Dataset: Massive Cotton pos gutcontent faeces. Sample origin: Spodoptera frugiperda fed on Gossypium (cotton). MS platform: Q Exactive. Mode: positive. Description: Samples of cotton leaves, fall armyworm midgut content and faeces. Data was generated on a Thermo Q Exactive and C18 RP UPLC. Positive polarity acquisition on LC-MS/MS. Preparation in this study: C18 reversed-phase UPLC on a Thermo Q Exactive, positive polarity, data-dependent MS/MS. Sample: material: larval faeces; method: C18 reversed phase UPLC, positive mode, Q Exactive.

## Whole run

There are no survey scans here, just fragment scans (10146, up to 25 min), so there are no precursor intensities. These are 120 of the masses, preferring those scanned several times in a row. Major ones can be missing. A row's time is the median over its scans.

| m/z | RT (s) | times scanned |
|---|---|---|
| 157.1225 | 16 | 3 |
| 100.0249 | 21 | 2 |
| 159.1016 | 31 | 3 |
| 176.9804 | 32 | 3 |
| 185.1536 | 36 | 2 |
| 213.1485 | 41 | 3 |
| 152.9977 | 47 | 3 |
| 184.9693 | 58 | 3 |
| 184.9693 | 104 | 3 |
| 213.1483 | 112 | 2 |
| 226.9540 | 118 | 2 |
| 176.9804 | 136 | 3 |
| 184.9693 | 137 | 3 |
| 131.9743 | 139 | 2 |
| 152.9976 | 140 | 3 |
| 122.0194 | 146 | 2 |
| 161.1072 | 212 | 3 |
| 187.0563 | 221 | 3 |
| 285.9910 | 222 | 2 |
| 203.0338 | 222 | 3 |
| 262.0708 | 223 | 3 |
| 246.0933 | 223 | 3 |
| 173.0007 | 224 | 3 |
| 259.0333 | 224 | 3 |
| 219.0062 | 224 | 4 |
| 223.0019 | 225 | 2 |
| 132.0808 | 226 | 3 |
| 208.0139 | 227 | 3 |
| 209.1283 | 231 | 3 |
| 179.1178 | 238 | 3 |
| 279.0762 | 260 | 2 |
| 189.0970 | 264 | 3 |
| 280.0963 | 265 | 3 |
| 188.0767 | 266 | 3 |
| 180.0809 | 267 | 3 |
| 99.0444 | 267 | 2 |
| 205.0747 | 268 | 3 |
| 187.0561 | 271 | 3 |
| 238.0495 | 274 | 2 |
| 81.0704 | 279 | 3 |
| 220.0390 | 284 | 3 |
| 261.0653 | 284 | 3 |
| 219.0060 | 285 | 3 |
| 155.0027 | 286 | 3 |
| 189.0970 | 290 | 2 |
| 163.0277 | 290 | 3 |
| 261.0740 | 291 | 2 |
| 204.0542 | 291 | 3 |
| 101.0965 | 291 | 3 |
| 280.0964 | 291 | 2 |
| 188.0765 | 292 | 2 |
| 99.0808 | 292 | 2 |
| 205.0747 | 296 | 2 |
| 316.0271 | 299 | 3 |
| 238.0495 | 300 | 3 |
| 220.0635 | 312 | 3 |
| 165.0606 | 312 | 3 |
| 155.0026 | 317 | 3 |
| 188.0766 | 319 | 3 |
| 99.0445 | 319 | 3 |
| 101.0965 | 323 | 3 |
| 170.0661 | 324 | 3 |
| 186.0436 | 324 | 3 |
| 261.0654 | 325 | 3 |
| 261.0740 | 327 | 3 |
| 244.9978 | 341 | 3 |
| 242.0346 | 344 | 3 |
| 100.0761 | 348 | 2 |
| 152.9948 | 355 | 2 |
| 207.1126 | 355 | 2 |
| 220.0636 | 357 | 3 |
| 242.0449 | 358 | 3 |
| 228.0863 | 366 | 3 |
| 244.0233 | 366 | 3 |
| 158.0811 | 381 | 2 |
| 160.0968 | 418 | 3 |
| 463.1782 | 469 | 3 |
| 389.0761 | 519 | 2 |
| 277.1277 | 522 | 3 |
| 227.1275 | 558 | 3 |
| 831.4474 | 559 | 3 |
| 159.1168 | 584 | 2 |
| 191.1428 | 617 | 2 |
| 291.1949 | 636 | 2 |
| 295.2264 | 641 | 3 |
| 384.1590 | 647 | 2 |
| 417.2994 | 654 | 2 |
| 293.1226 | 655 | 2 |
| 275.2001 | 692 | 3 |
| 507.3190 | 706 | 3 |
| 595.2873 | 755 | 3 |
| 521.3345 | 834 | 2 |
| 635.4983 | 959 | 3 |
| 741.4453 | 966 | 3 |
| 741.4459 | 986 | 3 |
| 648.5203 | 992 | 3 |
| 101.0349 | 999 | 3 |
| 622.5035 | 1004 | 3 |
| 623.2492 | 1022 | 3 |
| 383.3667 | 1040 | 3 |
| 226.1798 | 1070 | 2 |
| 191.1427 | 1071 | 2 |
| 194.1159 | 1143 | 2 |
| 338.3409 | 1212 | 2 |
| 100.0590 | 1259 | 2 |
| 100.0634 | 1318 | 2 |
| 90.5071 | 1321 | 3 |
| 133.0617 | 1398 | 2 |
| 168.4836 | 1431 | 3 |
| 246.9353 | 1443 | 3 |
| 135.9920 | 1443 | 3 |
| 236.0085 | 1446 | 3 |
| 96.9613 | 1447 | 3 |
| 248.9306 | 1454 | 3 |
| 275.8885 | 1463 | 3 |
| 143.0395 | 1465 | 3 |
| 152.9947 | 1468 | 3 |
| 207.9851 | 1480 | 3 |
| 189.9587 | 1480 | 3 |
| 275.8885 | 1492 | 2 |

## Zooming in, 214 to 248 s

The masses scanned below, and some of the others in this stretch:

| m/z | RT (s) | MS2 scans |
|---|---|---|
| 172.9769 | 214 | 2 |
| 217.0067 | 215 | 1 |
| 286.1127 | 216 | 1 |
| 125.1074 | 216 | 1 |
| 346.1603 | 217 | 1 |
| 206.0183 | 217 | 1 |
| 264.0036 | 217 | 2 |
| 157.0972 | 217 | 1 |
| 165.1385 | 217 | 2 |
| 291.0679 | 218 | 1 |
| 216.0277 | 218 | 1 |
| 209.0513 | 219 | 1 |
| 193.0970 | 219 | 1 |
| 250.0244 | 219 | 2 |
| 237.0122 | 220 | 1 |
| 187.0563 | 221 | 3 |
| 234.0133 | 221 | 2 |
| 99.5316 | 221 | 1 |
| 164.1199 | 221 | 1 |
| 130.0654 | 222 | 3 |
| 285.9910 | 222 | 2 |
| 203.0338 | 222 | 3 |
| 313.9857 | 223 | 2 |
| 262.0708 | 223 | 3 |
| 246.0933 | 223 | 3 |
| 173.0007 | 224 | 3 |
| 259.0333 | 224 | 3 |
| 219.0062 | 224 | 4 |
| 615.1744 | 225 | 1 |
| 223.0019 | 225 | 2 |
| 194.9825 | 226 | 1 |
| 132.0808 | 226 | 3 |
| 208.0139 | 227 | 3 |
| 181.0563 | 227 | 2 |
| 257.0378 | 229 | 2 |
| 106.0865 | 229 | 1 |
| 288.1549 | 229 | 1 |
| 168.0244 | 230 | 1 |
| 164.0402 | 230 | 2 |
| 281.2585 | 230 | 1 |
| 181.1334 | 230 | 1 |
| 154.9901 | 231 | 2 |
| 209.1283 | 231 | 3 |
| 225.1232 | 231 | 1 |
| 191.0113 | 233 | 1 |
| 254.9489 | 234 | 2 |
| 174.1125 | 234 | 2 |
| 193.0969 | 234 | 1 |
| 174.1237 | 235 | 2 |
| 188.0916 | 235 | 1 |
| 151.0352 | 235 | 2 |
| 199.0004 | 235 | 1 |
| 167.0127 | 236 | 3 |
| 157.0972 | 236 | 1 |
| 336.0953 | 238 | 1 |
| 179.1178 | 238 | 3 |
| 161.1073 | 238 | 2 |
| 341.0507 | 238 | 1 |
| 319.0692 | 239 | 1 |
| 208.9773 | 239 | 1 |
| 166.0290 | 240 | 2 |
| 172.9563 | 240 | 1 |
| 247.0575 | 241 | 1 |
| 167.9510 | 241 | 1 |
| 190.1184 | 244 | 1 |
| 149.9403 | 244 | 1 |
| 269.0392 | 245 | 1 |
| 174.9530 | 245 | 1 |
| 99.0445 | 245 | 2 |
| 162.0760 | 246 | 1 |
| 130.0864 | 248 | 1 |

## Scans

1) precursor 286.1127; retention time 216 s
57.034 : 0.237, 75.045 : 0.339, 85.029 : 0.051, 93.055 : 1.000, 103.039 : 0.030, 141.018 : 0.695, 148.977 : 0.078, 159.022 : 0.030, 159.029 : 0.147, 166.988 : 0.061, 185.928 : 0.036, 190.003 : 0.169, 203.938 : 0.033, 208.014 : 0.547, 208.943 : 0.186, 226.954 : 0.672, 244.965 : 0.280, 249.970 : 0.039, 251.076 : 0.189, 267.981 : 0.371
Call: Likely formula C9H16O9 ([M+NH4]+, ion C9H20NO9+).
Annotated peaks: 57.034 = C3H5O+; 75.045 = C3H7O2+; 85.029 = C4H5O2+; 93.055 = C3H9O3+; 141.018 = C6H5O4+; 159.029 = C6H7O5+

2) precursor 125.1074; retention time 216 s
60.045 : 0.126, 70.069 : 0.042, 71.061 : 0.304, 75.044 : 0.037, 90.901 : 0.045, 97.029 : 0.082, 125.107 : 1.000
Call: Best ion formula, uncertain: C7H13N2+.

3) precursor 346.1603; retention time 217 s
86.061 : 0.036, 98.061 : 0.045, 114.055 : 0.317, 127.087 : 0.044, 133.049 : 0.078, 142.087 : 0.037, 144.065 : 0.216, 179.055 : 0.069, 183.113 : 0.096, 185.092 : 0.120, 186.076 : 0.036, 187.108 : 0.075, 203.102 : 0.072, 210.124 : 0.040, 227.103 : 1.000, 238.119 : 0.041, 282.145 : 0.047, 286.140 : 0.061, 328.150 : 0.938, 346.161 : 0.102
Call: Likely formula C14H23N3O7 ([M+H]+, ion C14H24N3O7+). Likely class: Carboxylic acids and derivatives.
Annotated peaks: 98.061 = C5H8NO+; 114.055 = C5H8NO2+; 127.087 = C6H11N2O+; 133.049 = C5H9O4+; 144.065 = C6H10NO3+; 179.055 = C6H11O6+; 183.113 = C9H15N2O2+; 185.092 = C8H13N2O3+; 187.108 = C8H15N2O3+; 227.103 = C10H15N2O4+; 238.119 = C11H16N3O3+; 282.145 = C13H20N3O4+ (loss of CH2O2 + H2O); 286.140 = C12H20N3O5+ (loss of C2H4O2); 328.150 = C14H22N3O6+ (loss of H2O); 346.161 = C14H24N3O7+ precursor
Candidates for C14H23N3O7 [M+H]+, with the chance of each: CC(=O)NC(CCNC(CCN1CCC1C(=O)O)C(=O)O)C(=O)O (in silico), p=0.15; something else, p=0.85

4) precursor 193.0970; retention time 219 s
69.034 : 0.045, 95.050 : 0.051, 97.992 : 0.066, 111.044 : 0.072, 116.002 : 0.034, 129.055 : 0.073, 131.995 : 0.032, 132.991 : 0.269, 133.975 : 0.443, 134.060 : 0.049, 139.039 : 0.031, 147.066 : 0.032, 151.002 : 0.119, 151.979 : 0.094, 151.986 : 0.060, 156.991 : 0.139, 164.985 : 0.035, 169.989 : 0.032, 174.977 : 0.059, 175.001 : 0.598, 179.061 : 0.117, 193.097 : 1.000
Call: Small ions: 147.066 C6H11O4+, 111.044 C6H7O2+, 95.050 C6H7O+, 69.034 C4H5O+.

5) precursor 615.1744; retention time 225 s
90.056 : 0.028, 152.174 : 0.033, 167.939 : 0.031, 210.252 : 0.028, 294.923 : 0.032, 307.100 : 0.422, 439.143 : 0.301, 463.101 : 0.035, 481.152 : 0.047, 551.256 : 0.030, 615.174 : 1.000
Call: Likely formula C21H36O19 ([M+Na]+, ion C21H36NaO19+).
Annotated peaks: 307.100 = C10H20NaO9+; 439.143 = C15H28NaO13+; 615.174 = C21H36NaO19+ precursor

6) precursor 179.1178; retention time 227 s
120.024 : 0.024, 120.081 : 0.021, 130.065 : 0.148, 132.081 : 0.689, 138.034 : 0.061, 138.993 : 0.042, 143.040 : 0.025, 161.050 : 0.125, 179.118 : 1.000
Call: Ion formula C10H15N2O+; adduct and structure open. Likely class: Pyridines and derivatives.
Annotated peaks: 130.065 = C9H8N+; 132.081 = C9H10N+ (loss of CH5NO); 179.118 = C10H15N2O+ precursor

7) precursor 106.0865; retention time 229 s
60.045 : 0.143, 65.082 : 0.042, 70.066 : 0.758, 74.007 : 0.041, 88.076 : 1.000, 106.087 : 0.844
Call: [M+H]+ of C4H11NO2; probably Diethanolamine, OCCNCCO or a near isomer. Likely class: Organonitrogen compounds.
Annotated peaks: 60.045 = C2H6NO+ (loss of C2H6O); 70.066 = C4H8N+ (loss of 2 H2O); 88.076 = C4H10NO+ (loss of H2O); 106.087 = C4H12NO2+ precursor
Candidates for C4H11NO2 [M+H]+, with the chance of each: Diethanolamine, OCCNCCO, p=0.41; something else, p=0.59

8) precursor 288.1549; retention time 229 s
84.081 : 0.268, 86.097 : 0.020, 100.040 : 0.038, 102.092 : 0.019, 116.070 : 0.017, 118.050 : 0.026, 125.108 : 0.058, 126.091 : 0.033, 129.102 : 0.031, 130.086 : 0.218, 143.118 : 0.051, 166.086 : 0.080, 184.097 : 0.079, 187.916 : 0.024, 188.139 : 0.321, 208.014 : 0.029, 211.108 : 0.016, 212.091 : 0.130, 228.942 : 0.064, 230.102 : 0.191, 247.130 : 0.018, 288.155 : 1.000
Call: Likely formula C12H21N3O5 ([M+H]+, ion C12H22N3O5+). Likely class: Carboxylic acids and derivatives.
Annotated peaks: 84.081 = C5H10N+; 86.097 = C5H12N+; 100.040 = C4H6NO2+; 102.092 = C5H12NO+; 116.070 = C5H10NO2+; 118.050 = C4H8NO3+; 125.108 = C7H13N2+; 126.091 = C7H12NO+; 129.102 = C6H13N2O+; 130.086 = C6H12NO2+; 143.118 = C7H15N2O+; 166.086 = C9H12NO2+; 184.097 = C9H14NO3+; 188.139 = C8H18N3O2+; 211.108 = C10H15N2O3+ (loss of C2H7NO2); 212.091 = C10H14NO4+ (loss of C2H8N2O); 230.102 = C10H16NO5+ (loss of C2H6N2); 247.130 = C10H19N2O5+ (loss of C2H3N); 288.155 = C12H22N3O5+ precursor

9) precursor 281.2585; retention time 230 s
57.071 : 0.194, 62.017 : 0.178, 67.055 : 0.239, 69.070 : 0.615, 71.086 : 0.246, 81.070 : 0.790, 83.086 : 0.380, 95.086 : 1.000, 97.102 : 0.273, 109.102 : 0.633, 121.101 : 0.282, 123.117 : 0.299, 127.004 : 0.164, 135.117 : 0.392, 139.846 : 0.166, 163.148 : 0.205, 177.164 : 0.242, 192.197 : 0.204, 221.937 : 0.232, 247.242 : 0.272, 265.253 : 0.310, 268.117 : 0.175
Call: Small ions: 163.148 C12H19+, 135.117 C10H15+, 123.117 C9H15+, 121.101 C9H13+, 109.102 C8H13+, 97.102 C7H13+, 95.086 C7H11+, 83.086 C6H11+, 81.070 C6H9+, 71.086 C5H11+, 69.070 C5H9+, 67.055 C5H7+, 57.071 C4H9+. Ranked ion formulas (unconfirmed): C17H33N2O+, score 0.46.

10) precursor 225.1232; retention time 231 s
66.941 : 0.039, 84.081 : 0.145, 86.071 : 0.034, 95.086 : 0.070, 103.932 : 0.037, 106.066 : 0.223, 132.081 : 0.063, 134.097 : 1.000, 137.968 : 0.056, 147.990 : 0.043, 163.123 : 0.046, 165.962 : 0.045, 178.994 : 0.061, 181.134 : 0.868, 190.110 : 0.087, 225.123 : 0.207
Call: Ion formula C11H17N2O3+; adduct and structure open.
Annotated peaks: 84.081 = C5H10N+; 95.086 = C7H11+; 106.066 = C7H8N+; 132.081 = C9H10N+ (loss of C2H7NO3); 134.097 = C9H12N+ (loss of C2H5NO3); 163.123 = C10H15N2+ (loss of CH2O3); 181.134 = C10H17N2O+ (loss of CO2); 225.123 = C11H17N2O3+ precursor

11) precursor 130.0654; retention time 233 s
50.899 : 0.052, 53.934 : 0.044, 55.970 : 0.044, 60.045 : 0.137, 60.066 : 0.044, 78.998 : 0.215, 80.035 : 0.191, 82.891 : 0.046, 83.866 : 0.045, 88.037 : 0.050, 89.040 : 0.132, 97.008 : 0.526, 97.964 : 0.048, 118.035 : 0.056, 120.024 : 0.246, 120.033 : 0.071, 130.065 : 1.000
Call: Best ion formula, uncertain: C9H8N+. Possibly formed in the source. Much of the strong signal is not assigned to this ion.

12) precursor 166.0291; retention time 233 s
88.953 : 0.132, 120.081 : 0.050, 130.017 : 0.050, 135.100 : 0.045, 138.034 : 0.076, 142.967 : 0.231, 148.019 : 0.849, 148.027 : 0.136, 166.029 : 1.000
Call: Mass differences fit H2O to 148.019.

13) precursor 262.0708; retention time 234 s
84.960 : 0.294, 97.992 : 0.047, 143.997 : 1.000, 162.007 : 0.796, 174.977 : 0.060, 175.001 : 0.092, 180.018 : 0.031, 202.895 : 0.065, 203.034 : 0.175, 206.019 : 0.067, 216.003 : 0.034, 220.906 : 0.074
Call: Probably not a sample metabolite as such: calcium adduct ion, CaC7H16N3O5+.

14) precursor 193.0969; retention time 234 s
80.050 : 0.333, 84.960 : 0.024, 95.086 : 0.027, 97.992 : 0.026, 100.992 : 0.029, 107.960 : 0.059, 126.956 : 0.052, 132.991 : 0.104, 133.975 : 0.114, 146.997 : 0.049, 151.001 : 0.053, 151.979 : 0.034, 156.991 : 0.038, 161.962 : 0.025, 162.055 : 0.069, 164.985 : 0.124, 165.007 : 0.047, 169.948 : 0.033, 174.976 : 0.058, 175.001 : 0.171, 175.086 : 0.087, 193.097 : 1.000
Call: Likely formula C10H12N2O2 ([M+H]+, ion C10H13N2O2+).

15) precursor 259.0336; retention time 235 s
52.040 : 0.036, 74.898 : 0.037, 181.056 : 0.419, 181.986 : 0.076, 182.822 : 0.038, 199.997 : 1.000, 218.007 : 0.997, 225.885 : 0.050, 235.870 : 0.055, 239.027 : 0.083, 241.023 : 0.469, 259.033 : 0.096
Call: Mass differences fit H2O to 241.023. Ranked ion formulas (unconfirmed): C13H8FN2OS+, score 0.15.

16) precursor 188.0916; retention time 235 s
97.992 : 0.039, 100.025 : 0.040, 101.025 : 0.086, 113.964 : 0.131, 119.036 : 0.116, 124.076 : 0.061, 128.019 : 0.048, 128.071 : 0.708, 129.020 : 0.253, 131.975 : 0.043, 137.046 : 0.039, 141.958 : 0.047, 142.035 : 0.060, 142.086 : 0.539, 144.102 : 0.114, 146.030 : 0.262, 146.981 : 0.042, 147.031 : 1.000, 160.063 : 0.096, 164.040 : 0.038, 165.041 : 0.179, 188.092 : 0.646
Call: Likely formula C8H13NO4 ([M+H]+, ion C8H14NO4+).

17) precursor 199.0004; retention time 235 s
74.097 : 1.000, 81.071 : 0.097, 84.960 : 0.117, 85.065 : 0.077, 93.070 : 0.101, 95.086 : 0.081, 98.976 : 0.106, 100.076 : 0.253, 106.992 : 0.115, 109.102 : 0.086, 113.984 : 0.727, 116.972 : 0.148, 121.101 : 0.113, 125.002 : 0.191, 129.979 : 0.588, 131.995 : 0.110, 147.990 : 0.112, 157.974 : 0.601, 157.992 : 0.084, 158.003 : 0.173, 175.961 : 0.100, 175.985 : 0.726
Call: Probably not a sample metabolite as such: calcium adduct ion, CaC3H8N2O4Na+.

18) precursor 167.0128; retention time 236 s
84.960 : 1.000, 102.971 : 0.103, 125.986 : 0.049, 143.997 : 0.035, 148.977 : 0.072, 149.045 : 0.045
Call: Reads as inorganic or metal-containing ion. This scan alone may not settle the call.

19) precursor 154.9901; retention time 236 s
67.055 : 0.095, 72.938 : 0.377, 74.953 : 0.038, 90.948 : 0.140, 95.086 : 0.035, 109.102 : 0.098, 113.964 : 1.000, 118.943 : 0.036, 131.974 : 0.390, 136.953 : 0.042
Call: Reads as inorganic or metal-containing ion.

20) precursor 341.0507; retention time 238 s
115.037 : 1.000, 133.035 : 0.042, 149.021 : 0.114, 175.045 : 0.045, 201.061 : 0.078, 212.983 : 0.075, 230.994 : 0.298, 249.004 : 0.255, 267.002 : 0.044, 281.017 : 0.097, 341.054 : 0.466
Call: [M+Na]+ of C9H18O10S; a weak lead is O=S(=O)(O)CC1OC(OCC(O)CO)C(O)C(O)C1O or something close to it. Likely class: Glycerolipids.
Annotated peaks: 115.037 = C3H8NaO3+; 201.061 = C5H13O8+; 249.004 = C6H10NaO7S+ (loss of C3H8O3); 341.054 = C9H18NaO10S+ precursor

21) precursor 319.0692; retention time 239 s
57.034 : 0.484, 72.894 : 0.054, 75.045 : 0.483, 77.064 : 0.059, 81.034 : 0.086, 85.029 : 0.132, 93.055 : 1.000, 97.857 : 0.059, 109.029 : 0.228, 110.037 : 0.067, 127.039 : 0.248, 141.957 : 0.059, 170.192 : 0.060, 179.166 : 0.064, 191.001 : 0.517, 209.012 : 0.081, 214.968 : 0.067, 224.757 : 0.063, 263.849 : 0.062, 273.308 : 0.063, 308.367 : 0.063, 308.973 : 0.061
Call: Comes out with scan 20, and the two masses fit one molecule, C9H18O10S, as [M+Na]+ there and [M+H]+ here. The ion is then C9H19O10S+.
Annotated peaks: 57.034 = C3H5O+; 75.045 = C3H7O2+; 81.034 = C5H5O+; 85.029 = C4H5O2+; 93.055 = C3H9O3+; 109.029 = C6H5O2+; 127.039 = C6H7O3+; 191.001 = C6H7O5S+; 209.012 = C6H9O6S+
Candidates for C9H18O10S [M+H]+, with the chance of each: O=S(=O)(O)CC1OC(OCC(O)CO)C(O)C(O)C1O, p=0.48; O=S(=O)(O)CC1OC(OC(CO)CO)C(O)C(O)C1O, p=0.12; something else, p=0.40

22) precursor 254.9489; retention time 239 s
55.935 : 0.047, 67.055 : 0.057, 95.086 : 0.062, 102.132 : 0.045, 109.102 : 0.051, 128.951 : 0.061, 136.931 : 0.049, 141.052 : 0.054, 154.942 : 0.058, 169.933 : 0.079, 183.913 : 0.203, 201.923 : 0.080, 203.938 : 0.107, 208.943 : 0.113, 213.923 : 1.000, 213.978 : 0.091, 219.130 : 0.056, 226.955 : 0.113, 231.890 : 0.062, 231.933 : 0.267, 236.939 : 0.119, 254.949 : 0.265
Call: Reads as inorganic or metal-containing ion.

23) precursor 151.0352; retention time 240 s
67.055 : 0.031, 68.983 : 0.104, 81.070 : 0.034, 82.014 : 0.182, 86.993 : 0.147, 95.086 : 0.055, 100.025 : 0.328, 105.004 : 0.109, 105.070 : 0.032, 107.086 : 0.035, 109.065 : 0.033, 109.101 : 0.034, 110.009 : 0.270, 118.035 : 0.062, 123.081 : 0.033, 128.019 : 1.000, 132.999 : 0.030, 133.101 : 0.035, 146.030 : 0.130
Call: Probably not a sample metabolite as such: magnesium adduct ion, MgC5H7N2O2+.

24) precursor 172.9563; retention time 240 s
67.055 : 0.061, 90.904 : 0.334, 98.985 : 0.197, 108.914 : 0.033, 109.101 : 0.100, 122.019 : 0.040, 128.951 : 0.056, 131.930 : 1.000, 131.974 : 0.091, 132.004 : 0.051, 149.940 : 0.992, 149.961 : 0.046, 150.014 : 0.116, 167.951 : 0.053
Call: Reads as inorganic or metal-containing ion.

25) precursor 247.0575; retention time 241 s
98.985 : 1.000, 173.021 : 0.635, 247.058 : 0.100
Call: Likely glycero-3-phospho-(1'-glycerol), O=P(O)(OCC(O)CO)OCC(O)CO (C6H15O8P, [M+H]+).
Annotated peaks: 98.985 = H4O4P+; 173.021 = C3H10O6P+ (loss of C3H6O2); 247.058 = C6H16O8P+ precursor
Candidates for C6H15O8P [M+H]+, with the chance of each: glycero-3-phospho-(1'-glycerol), O=P(O)(OCC(O)CO)OCC(O)CO, p=0.72; O=P(O)(OCC(O)CO)OC(CO)CO, p=0.04; something else, p=0.24

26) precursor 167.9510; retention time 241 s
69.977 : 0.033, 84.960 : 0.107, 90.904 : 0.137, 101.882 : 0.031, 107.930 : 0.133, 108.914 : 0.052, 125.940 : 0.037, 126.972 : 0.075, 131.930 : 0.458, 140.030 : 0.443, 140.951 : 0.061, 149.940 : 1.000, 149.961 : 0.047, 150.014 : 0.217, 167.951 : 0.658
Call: Reads as inorganic or metal-containing ion.

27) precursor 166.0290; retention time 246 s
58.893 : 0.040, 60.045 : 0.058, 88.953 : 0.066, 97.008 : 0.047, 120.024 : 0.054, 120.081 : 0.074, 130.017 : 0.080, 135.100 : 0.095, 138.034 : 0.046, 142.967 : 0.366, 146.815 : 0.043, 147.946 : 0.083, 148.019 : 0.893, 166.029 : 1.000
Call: Mass differences fit H2O to 148.019. Small ions: 60.045 C2H6NO+.

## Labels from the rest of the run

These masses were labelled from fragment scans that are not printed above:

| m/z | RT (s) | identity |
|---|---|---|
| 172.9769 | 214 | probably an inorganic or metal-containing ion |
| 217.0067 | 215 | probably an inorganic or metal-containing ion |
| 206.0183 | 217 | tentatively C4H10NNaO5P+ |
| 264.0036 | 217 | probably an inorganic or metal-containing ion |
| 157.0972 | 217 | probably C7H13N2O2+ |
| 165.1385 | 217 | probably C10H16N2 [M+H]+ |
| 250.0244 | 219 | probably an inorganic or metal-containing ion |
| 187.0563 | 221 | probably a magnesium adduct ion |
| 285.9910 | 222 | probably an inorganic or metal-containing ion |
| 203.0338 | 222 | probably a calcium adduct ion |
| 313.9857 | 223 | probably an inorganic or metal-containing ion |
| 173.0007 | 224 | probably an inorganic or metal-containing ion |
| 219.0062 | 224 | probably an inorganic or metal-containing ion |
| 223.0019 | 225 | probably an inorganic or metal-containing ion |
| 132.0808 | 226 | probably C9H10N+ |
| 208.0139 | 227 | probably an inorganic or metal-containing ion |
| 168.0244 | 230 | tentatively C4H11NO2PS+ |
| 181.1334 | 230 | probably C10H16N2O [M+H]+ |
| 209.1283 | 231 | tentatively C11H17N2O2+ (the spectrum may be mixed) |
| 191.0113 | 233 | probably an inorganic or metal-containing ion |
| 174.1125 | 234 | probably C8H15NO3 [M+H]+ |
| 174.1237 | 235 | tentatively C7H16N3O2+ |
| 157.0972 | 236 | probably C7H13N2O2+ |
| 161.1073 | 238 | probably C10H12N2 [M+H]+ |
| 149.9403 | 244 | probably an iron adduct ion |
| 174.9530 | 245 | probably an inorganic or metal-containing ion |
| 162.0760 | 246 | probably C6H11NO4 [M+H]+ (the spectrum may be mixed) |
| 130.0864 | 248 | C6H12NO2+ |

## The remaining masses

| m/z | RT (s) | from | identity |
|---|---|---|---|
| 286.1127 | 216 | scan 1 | probably C9H16O9 [M+NH4]+ |
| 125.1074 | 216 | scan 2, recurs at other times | tentatively C7H13N2+ (perhaps background, or a peak's tail) |
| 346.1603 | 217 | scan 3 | probably C14H23N3O7 [M+H]+ |
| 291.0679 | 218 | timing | probably [M+Na]+ of the molecule that gives 286.1127 (C9H16O9) |
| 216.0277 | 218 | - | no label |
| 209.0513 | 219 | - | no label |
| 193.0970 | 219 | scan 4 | no label |
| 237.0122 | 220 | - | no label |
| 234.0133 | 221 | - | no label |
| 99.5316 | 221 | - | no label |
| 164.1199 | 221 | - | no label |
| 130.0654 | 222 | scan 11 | tentatively C9H8N+ (the spectrum may be mixed) |
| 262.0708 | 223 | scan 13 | probably a calcium adduct ion |
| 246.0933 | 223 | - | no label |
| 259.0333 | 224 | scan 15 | no label |
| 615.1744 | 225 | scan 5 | probably C21H36O19 [M+Na]+ |
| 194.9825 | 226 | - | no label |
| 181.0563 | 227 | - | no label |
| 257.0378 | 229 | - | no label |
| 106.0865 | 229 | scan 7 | likely Diethanolamine or an isomer, C4H11NO2 [M+H]+, usually a lab contaminant |
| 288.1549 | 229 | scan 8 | probably C12H21N3O5 [M+H]+ |
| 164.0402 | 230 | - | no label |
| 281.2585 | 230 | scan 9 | no label |
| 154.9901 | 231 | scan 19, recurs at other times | probably an inorganic or metal-containing ion (perhaps background, or a peak's tail) |
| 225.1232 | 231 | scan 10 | C11H17N2O3+ |
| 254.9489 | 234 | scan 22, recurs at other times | probably an inorganic or metal-containing ion (perhaps background, or a peak's tail) |
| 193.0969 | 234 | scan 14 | probably C10H12N2O2 [M+H]+ |
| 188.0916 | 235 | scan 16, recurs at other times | probably C8H13NO4 [M+H]+ (perhaps background, or a peak's tail) |
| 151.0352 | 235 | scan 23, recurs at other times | probably a magnesium adduct ion (perhaps background, or a peak's tail) |
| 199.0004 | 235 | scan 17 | probably a calcium adduct ion |
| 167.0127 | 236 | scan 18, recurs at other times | probably an inorganic or metal-containing ion (perhaps background, or a peak's tail) |
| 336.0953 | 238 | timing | probably [M+NH4]+ of the molecule that gives 341.0507 (tentatively O=S(=O)(O)CC1OC(OCC(O)CO)C(O)C(O)C1O or an isomer) |
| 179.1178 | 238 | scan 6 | C10H15N2O+ |
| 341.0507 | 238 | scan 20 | tentatively O=S(=O)(O)CC1OC(OCC(O)CO)C(O)C(O)C1O or an isomer, C9H18O10S [M+Na]+ |
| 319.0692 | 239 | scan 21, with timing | probably [M+H]+ of the molecule that gives 341.0507 (tentatively O=S(=O)(O)CC1OC(OCC(O)CO)C(O)C(O)C1O or an isomer) |
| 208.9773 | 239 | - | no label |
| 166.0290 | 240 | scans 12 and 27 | no label |
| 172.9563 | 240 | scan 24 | probably an inorganic or metal-containing ion |
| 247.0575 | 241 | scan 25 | likely glycero-3-phospho-(1'-glycerol), C6H15O8P [M+H]+ |
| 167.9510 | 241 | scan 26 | probably an inorganic or metal-containing ion |
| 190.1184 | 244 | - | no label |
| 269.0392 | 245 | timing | probably [M+Na]+ of the molecule that gives 247.0575 (likely glycero-3-phospho-(1'-glycerol)) |
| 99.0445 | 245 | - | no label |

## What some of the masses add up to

- At 216 s, 2 masses probably come from one molecule, C9H16O9: 286.1127 [M+NH4]+ and 291.0679 [M+Na]+.
- At 238 s, 3 masses probably come from one molecule, tentatively O=S(=O)(O)CC1OC(OCC(O)CO)C(O)C(O)C1O or an isomer (C9H18O10S): 341.0507 [M+Na]+, 319.0692 [M+H]+ and 336.0953 [M+NH4]+.
- At 241 s, 2 masses probably come from one molecule, likely glycero-3-phospho-(1'-glycerol) (C6H15O8P): 247.0575 [M+H]+ and 269.0392 [M+Na]+.